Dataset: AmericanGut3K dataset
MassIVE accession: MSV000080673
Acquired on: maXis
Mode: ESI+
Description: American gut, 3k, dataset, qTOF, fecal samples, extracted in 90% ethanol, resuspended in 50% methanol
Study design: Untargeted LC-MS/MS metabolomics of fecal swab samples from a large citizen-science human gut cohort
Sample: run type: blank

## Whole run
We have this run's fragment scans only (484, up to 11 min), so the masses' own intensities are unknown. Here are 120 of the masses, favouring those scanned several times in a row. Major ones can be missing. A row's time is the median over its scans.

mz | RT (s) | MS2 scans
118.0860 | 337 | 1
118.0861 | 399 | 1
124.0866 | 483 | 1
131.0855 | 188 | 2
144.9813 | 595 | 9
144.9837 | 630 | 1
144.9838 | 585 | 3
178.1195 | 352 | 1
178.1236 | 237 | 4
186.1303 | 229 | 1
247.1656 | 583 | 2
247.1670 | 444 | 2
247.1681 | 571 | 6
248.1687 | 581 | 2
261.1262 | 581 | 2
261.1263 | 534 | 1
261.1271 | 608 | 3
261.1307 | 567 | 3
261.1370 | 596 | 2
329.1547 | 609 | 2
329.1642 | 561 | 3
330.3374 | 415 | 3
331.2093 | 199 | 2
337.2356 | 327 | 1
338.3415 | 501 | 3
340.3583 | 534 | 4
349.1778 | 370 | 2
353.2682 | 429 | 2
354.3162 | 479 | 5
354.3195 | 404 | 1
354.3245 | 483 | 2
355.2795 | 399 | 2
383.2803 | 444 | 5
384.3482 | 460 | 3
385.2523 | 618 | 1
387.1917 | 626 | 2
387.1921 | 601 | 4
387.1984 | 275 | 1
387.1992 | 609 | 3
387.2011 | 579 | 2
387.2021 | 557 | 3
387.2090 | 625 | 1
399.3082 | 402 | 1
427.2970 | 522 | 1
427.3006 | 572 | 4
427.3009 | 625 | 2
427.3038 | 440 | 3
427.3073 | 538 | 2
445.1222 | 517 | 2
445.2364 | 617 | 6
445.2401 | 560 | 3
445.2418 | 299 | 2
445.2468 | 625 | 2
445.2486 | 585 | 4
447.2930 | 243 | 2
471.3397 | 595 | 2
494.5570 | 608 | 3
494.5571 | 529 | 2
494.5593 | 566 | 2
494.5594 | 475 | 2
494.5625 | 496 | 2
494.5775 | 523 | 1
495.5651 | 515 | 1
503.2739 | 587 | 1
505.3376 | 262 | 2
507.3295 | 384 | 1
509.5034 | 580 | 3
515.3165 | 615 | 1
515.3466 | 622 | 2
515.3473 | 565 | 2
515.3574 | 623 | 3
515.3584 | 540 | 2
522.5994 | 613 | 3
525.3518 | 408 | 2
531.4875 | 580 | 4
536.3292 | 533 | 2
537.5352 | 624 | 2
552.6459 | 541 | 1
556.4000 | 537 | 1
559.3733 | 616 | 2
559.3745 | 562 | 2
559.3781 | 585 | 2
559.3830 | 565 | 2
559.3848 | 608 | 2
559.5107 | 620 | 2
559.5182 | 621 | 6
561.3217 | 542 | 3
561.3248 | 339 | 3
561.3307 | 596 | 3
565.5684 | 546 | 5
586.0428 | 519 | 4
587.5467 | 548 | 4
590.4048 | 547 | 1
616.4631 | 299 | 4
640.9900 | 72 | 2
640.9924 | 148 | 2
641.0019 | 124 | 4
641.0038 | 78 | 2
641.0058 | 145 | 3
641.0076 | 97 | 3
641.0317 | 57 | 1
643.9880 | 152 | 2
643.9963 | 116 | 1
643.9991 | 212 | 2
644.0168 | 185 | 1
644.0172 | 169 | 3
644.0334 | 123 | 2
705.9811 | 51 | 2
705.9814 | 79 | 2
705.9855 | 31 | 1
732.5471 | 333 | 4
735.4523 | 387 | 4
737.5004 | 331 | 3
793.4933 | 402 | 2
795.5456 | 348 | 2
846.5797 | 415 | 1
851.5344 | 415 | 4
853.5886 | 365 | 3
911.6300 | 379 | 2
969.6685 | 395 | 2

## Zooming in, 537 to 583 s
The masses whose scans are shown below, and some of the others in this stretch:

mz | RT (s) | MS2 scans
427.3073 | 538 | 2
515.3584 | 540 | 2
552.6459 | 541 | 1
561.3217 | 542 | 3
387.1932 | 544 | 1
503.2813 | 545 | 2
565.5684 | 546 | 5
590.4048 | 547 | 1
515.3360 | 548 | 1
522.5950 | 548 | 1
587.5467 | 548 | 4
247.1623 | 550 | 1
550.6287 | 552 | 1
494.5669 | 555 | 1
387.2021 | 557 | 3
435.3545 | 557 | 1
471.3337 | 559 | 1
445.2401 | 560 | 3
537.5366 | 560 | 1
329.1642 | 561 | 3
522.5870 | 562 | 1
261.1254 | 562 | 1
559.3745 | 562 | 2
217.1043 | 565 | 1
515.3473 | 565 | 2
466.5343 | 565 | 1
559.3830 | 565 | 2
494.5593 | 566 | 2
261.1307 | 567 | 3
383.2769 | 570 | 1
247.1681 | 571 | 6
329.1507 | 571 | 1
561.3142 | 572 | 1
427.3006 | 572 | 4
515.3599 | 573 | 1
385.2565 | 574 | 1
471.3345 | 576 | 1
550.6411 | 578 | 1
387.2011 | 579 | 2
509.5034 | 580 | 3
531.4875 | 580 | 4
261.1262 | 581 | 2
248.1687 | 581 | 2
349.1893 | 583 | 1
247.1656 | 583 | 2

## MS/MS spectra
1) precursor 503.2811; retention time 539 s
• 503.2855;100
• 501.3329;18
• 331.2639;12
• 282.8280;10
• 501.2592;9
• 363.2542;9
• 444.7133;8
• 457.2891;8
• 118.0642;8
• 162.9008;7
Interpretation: Fragments with one fitting formula: 118.0642 C8H8N+. No formula scored well. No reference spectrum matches.

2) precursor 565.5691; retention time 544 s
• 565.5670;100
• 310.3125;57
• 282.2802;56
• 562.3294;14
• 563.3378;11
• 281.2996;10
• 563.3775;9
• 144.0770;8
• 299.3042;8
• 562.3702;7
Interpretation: Composition C36H73N2O2+; not identified further. This scan alone may not settle the call.

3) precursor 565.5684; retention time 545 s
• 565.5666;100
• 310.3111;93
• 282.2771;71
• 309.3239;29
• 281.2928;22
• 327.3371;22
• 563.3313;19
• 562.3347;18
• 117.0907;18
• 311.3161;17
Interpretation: [M+H]+ of C36H72N2O2; a weak lead is N-[2-(hexadecanoylamino)ethyl]octadecanamide, CCCCCCCCCCCCCCCCCC(=O)NCCNC(=O)CCCCCCCCCCCCCCC or something close to it. (p = 0.69).
Peak formulas, by exact mass: 565.5666 = C36H73N2O2+ precursor | 327.3371 = C20H43N2O+ | 310.3111 = C20H40NO+ | 309.3239 = C20H41N2+ | 282.2771 = C18H36NO+ | 281.2928 = C18H37N2+ | 117.0907 = C6H13O2+

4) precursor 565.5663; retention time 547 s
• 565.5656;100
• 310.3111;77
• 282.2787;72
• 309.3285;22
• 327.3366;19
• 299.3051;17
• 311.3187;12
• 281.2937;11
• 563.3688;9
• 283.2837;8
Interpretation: [M+H]+ of C36H72N2O2; probably N-[2-(hexadecanoylamino)ethyl]octadecanamide, CCCCCCCCCCCCCCCCCC(=O)NCCNC(=O)CCCCCCCCCCCCCCC or a near isomer. (p = 0.71).
Peak formulas, by exact mass: 565.5656 = C36H73N2O2+ precursor | 327.3366 = C20H43N2O+ | 310.3111 = C20H40NO+ | 299.3051 = C18H39N2O+ | 282.2787 = C18H36NO+ | 281.2937 = C18H37N2+

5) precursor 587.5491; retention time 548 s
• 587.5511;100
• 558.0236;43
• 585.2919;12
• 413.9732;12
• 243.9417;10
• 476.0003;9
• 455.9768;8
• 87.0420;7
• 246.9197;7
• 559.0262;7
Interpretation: Appears at about the same time as scan 4, and the two masses fit one molecule, C36H72N2O2, as [M+H]+ there and [M+Na]+ here. The ion is then C36H72N2NaO2+.

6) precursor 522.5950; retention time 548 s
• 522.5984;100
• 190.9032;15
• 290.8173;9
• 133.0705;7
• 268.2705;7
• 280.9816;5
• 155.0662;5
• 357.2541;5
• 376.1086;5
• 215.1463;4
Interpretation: Tentative composition C36H76N+. This scan alone may not settle the call.

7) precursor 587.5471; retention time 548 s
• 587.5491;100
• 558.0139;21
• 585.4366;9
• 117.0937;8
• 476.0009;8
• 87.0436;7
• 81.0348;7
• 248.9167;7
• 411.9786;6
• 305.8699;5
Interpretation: Appears at about the same time as scan 4, and together they fit one molecule, C36H72N2O2, as [M+H]+ there and [M+Na]+ here. That would make the ion C36H72N2NaO2+.

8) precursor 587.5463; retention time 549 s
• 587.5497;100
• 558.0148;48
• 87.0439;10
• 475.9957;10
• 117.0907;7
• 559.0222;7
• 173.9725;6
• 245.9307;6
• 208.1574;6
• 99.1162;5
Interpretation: Comes out with scan 4, and together they fit one molecule, C36H72N2O2, as [M+H]+ there and [M+Na]+ here. The ion is then C36H72N2NaO2+.

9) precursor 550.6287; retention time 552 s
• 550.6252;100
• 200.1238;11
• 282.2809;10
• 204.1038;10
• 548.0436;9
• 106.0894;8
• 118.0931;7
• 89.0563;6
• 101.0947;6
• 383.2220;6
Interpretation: Tentative composition C38H80N+.

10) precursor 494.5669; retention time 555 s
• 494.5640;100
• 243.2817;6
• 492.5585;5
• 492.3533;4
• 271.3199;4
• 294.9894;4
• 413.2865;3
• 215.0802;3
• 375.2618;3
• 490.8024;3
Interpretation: Tentative composition C34H72N+. This scan alone may not settle the call.

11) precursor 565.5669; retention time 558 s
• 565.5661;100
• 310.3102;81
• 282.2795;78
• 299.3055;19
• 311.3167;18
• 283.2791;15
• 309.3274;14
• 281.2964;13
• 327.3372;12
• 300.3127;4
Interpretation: [M+H]+ of C36H72N2O2; probably N-[2-(hexadecanoylamino)ethyl]octadecanamide, CCCCCCCCCCCCCCCCCC(=O)NCCNC(=O)CCCCCCCCCCCCCCC or a near isomer. (p = 0.73). Class: Fatty Acyls.
Peak formulas, by exact mass: 565.5661 = C36H73N2O2+ precursor | 327.3372 = C20H43N2O+ | 310.3102 = C20H40NO+ | 309.3274 = C20H41N2+ | 299.3055 = C18H39N2O+ | 282.2795 = C18H36NO+

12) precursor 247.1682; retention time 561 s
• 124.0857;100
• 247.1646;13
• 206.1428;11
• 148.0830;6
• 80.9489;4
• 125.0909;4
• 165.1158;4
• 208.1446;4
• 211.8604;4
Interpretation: Composition C12H19N6+; not identified further. This scan alone may not settle the call. (p = 0.93).
Peak formulas, by exact mass: 247.1646 = C12H19N6+ precursor | 124.0857 = C6H10N3+

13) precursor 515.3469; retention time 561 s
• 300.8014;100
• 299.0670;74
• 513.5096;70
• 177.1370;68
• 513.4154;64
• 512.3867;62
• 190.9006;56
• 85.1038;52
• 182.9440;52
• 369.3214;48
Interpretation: Tentative composition C28H52O6P+. This scan alone may not settle the call.

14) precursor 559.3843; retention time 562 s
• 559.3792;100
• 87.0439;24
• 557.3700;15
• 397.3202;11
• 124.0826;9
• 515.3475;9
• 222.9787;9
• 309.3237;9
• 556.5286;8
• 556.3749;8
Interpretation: Fragments with one fitting formula: 87.0439 C4H7O2+. No formula scored well. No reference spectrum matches.

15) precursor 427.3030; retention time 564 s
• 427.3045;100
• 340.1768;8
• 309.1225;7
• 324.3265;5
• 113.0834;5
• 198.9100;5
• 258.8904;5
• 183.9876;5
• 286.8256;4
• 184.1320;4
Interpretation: Tentative composition C22H44NaO6+. This scan alone may not settle the call.

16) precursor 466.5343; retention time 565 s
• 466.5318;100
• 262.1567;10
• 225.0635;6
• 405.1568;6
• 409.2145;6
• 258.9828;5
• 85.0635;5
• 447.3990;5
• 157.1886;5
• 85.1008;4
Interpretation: Tentative composition C32H68N+. This scan alone may not settle the call.

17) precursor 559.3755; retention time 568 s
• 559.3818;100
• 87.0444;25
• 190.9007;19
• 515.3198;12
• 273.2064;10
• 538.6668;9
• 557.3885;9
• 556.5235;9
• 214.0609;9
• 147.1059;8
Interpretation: Fragments with one fitting formula: 87.0444 C4H7O2+. No formula scored well. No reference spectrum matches.

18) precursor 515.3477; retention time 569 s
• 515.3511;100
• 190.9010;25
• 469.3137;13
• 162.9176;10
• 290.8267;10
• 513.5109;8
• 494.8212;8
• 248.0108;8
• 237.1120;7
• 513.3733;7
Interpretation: Tentative composition C28H52O6P+. This scan alone may not settle the call.

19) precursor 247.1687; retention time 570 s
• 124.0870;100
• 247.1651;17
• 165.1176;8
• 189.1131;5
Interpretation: Tentative composition C16H23O2+. (p = 0.54)

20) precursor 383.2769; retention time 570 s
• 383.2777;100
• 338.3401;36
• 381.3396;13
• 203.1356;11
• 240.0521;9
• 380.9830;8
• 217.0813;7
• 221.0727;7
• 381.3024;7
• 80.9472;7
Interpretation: Tentative composition C22H39O5+. This scan alone may not settle the call.

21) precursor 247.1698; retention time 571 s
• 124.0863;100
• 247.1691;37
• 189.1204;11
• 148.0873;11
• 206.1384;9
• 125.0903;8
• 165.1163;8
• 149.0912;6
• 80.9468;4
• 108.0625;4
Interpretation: Tentative composition C16H23O2+. This scan alone may not settle the call. Much of the strong signal is not assigned to this ion.

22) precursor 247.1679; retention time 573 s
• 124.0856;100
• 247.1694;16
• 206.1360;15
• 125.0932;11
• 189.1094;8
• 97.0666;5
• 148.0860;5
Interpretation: Tentative composition C12H19N6+. This scan alone may not settle the call. (p = 0.85).
Peak formulas, by exact mass: 148.0860 = C8H10N3+ (loss of C4H9N3) | 124.0856 = C6H10N3+

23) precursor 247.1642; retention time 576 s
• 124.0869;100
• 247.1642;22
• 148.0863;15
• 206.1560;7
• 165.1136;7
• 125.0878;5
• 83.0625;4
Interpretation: Tentative composition C11H23N2O4+. This scan alone may not settle the call.

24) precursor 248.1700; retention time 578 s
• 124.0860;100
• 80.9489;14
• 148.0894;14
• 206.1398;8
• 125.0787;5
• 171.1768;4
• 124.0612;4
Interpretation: Tentative composition C12H19N6+. The selected precursor is its M+1 isotope peak. (p = 0.85)

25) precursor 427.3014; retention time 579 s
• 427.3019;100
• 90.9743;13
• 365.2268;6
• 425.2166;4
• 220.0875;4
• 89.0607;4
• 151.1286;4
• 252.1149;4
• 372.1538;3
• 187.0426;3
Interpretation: Tentative composition C22H44NaO6+. This scan alone may not settle the call.

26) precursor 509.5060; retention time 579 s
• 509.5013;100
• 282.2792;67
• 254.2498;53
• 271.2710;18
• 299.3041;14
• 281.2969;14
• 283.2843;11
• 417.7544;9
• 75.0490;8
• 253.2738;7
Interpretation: Tentative composition C32H65N2O2+. This scan alone may not settle the call.

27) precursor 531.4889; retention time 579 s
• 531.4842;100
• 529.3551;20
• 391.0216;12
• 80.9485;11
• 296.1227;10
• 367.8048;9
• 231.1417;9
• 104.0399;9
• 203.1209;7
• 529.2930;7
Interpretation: Tentative composition C32H64N2NaO2+. Another ion of the same compound would help confirm this.

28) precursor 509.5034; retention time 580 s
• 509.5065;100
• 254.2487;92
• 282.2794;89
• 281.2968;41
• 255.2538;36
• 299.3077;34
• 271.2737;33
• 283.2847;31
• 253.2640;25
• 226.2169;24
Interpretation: Tentative composition C32H65N2O2+. This scan alone may not settle the call. (p = 0.78).
Structure candidates for C32H64N2O2 [M+H]+, most likely first: N-[2-(tetradecanoylamino)ethyl]hexadecanamide, CCCCCCCCCCCCCCCC(=O)NCCNC(=O)CCCCCCCCCCCCC, p=9% | N-[4-(tetradecanoylamino)butyl]tetradecanamide, CCCCCCCCCCCCCC(=O)NCCCCNC(=O)CCCCCCCCCCCCC, p=3% | something else, p=88%
Peak formulas, by exact mass: 509.5065 = C32H65N2O2+ precursor | 282.2794 = C18H36NO+ | 271.2737 = C16H35N2O+ | 254.2487 = C16H32NO+ | 253.2640 = C16H33N2+ | 226.2169 = C14H28NO+

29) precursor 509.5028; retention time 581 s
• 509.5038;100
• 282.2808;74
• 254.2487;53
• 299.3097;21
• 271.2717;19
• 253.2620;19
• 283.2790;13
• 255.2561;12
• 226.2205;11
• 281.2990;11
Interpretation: Tentative composition C32H65N2O2+. This scan alone may not settle the call.

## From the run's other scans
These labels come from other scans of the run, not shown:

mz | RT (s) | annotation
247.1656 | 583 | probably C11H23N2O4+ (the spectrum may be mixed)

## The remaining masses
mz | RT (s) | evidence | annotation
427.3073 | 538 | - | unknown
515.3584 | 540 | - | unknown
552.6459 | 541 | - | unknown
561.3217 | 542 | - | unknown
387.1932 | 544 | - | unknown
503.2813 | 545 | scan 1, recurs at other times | unknown (perhaps background, or a peak's tail)
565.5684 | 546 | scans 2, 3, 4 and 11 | likely N-[2-(hexadecanoylamino)ethyl]octadecanamide or an isomer, C36H72N2O2 [M+H]+, usually a lab contaminant
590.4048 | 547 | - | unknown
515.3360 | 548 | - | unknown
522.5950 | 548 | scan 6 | tentatively C36H76N+
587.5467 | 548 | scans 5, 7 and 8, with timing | probably [M+Na]+ of the molecule that gives 565.5684 (likely N-[2-(hexadecanoylamino)ethyl]octadecanamide or an isomer), usually a lab contaminant
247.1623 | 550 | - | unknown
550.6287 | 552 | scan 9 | tentatively C38H80N+
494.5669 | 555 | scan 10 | tentatively C34H72N+
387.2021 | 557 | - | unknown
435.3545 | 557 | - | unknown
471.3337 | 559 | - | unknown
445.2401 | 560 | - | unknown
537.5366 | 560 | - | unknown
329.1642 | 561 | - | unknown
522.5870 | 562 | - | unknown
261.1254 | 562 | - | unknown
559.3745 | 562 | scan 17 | unknown
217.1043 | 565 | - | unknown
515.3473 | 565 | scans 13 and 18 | tentatively C28H52O6P+
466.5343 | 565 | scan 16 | tentatively C32H68N+
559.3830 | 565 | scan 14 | unknown
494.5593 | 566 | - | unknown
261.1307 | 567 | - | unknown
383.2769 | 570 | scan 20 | tentatively C22H39O5+
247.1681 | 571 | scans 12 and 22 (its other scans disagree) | probably C12H19N6+
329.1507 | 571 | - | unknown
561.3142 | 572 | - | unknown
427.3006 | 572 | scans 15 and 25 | tentatively C22H44NaO6+
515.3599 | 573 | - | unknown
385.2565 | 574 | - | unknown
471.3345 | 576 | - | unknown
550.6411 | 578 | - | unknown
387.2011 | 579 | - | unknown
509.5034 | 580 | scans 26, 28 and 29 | tentatively C32H65N2O2+
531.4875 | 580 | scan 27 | tentatively C32H64N2NaO2+
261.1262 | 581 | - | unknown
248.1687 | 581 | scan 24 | perhaps an isotope peak of C12H19N6+
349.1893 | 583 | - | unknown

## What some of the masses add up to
- At 546 s, 2 masses probably come from one molecule, likely N-[2-(hexadecanoylamino)ethyl]octadecanamide or an isomer (C36H72N2O2), usually a lab contaminant: 565.5684 [M+H]+ and 587.5467 [M+Na]+.